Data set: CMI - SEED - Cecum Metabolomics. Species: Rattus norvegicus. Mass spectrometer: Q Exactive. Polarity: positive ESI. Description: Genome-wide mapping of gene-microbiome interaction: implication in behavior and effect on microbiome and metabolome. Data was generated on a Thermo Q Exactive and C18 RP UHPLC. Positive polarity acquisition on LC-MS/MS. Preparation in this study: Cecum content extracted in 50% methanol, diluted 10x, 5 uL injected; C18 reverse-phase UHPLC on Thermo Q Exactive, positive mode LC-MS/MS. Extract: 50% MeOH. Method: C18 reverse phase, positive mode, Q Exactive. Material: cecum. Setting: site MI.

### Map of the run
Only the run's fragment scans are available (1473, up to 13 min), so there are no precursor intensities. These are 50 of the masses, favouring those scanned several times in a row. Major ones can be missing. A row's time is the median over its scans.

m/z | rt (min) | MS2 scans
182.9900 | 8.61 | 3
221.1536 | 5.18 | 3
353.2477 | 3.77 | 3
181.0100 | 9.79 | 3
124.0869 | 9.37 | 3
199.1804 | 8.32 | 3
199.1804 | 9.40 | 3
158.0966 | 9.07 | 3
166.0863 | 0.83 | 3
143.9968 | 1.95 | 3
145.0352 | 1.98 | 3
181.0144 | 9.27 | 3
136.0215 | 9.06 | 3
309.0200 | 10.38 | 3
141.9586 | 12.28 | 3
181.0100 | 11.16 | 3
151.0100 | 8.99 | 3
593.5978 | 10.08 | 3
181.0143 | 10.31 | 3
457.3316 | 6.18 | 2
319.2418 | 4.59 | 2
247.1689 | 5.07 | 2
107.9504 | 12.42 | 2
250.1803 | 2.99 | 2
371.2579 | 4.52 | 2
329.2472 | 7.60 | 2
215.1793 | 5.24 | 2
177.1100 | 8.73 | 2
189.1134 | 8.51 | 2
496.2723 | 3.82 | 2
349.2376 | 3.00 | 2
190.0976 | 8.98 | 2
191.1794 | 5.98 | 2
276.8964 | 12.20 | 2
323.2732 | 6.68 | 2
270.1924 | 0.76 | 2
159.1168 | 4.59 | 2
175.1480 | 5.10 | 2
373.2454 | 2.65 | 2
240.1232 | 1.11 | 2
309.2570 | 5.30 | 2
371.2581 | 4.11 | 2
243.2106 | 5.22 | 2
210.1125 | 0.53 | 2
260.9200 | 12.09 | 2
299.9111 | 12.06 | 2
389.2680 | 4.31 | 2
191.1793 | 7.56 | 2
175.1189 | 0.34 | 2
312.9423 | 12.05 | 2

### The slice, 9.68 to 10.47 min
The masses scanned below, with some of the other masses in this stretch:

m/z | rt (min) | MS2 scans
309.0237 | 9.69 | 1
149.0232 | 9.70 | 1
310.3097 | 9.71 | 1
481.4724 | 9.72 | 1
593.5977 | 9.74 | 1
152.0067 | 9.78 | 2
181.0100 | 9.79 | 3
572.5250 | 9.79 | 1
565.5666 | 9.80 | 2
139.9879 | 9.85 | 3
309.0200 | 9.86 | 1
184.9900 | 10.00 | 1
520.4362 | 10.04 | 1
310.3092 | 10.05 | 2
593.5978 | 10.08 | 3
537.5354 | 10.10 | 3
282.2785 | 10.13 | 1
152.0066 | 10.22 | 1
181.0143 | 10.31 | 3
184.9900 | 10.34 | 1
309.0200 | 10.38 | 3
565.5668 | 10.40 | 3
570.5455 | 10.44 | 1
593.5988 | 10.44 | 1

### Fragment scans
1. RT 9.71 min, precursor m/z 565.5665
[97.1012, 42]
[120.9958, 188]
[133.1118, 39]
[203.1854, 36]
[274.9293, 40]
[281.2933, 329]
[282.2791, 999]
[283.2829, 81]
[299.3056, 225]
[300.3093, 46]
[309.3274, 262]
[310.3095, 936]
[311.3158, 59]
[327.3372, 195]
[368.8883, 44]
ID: Likely N-[2-(hexadecanoylamino)ethyl]octadecanamide, CCCCCCCCCCCCCCCCCC(=O)NCCNC(=O)CCCCCCCCCCCCCCC or a close isomer (C36H72N2O2, [M+H]+). (p = 0.73). Class: Fatty Acyls.
Peak formulas, by exact mass: 327.3372 C20H43N2O+; 310.3095 C20H40NO+; 309.3274 C20H41N2+; 299.3056 C18H39N2O+; 282.2791 C18H36NO+; 97.1012 C7H13+

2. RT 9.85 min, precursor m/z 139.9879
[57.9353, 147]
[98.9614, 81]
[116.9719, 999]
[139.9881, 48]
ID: Likely inorganic or metal-containing ion. (p = 0.80)

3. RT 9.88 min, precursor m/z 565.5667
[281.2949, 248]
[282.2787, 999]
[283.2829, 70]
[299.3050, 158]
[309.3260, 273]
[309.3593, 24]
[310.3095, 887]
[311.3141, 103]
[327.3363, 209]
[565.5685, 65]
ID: Likely N-[2-(hexadecanoylamino)ethyl]octadecanamide, CCCCCCCCCCCCCCCCCC(=O)NCCNC(=O)CCCCCCCCCCCCCCC or a close isomer (C36H72N2O2, [M+H]+). (p = 0.73). Class: Fatty Acyls.
Peak formulas, by exact mass: 565.5685 precursor; 327.3363 C20H43N2O+; 310.3095 C20H40NO+; 309.3260 C20H41N2+; 299.3050 C18H39N2O+; 282.2787 C18H36NO+; 281.2949 C18H37N2+

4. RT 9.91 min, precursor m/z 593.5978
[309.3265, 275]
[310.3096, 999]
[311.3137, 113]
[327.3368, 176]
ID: Likely CCCCCCCCCCCCCCCCCC(=O)NCCNC(=O)CCCCCCCCCCCCCCCCC or a close isomer (C38H76N2O2, [M+H]+). (p = 0.75). Class: Fatty Acyls.
Peak formulas, by exact mass: 327.3368 C20H43N2O+; 310.3096 C20H40NO+; 309.3265 C20H41N2+

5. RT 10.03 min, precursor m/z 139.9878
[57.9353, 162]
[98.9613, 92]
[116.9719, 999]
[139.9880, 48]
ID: Likely inorganic or metal-containing ion. (p = 0.80)

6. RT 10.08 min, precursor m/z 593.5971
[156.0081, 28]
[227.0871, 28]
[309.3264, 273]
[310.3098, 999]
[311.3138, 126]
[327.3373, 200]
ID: Likely CCCCCCCCCCCCCCCCCC(=O)NCCNC(=O)CCCCCCCCCCCCCCCCC or a close isomer (C38H76N2O2, [M+H]+). (p = 0.75). Class: Fatty Acyls.
Peak formulas, by exact mass: 327.3373 C20H43N2O+; 310.3098 C20H40NO+; 309.3264 C20H41N2+

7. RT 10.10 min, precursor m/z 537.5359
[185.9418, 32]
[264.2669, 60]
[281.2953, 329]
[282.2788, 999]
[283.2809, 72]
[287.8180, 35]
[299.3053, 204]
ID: [M+H]+ of C34H68N2O2; a weak lead is N-[2-(hexadecanoylamino)ethyl]hexadecanamide, CCCCCCCCCCCCCCCC(=O)NCCNC(=O)CCCCCCCCCCCCCCC or something close to it. (p = 0.68). Class: Fatty Acyls.
Peak formulas, by exact mass: 299.3053 C18H39N2O+; 282.2788 C18H36NO+; 281.2953 C18H37N2+

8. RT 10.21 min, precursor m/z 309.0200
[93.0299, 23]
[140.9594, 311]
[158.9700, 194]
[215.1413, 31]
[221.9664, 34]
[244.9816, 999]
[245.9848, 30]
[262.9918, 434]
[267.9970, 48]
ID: Likely inorganic or metal-containing ion. (p = 0.80)

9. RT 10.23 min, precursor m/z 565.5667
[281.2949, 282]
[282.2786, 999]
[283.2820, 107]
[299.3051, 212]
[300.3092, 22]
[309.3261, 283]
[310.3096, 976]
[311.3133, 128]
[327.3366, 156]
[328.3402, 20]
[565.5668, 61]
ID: Likely N-[2-(hexadecanoylamino)ethyl]octadecanamide, CCCCCCCCCCCCCCCCCC(=O)NCCNC(=O)CCCCCCCCCCCCCCC or a close isomer (C36H72N2O2, [M+H]+). (p = 0.73). Class: Fatty Acyls.
Peak formulas, by exact mass: 565.5668 precursor; 327.3366 C20H43N2O+; 310.3096 C20H40NO+; 309.3261 C20H41N2+; 299.3051 C18H39N2O+; 282.2786 C18H36NO+; 281.2949 C18H37N2+

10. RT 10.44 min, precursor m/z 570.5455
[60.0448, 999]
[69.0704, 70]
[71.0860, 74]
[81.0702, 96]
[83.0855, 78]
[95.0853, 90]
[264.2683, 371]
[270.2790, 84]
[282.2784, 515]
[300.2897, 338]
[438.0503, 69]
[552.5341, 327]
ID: Tentatively the lipid Cer 35:0;O3 (C35H71NO4, [M+H]+). (p = 0.52).
Peak formulas, by exact mass: 552.5341 C35H70NO3+ loss of H2O; 300.2897 C18H38NO2+; 282.2784 C18H36NO+; 270.2790 C17H36NO+; 264.2683 C18H34N+; 95.0853 C7H11+; 83.0855 C6H11+; 81.0702 C6H9+; 71.0860 C5H11+; 69.0704 C5H9+; 60.0448 C2H6NO+

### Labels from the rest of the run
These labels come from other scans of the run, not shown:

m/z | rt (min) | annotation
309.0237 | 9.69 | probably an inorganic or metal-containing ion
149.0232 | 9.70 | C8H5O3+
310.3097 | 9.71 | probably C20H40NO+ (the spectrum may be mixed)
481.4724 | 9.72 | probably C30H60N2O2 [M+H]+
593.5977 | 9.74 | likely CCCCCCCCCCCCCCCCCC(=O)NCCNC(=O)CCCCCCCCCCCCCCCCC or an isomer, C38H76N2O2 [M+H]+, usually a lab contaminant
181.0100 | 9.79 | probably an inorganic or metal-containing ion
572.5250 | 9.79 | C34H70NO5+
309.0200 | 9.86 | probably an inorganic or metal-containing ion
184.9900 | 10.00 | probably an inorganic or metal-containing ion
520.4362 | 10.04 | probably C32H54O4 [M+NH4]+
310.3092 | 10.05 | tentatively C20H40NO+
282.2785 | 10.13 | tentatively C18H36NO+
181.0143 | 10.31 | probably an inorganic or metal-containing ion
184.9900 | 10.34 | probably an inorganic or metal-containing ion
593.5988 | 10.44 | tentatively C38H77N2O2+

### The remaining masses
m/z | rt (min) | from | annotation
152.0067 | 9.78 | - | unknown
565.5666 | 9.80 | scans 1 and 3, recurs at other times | likely N-[2-(hexadecanoylamino)ethyl]octadecanamide or an isomer, C36H72N2O2 [M+H]+, usually a lab contaminant (perhaps background, or a peak's tail)
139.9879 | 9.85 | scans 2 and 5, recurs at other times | probably an inorganic or metal-containing ion (perhaps background, or a peak's tail)
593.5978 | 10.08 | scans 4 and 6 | likely CCCCCCCCCCCCCCCCCC(=O)NCCNC(=O)CCCCCCCCCCCCCCCCC or an isomer, C38H76N2O2 [M+H]+, usually a lab contaminant
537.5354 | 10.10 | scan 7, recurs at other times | tentatively N-[2-(hexadecanoylamino)ethyl]hexadecanamide or an isomer, C34H68N2O2 [M+H]+, usually a lab contaminant (perhaps background, or a peak's tail)
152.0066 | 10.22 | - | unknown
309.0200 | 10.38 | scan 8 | probably an inorganic or metal-containing ion
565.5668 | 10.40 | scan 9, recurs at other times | likely N-[2-(hexadecanoylamino)ethyl]octadecanamide or an isomer, C36H72N2O2 [M+H]+, usually a lab contaminant (perhaps background, or a peak's tail)
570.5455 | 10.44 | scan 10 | tentatively Cer 35:0;O3, C35H71NO4 [M+H]+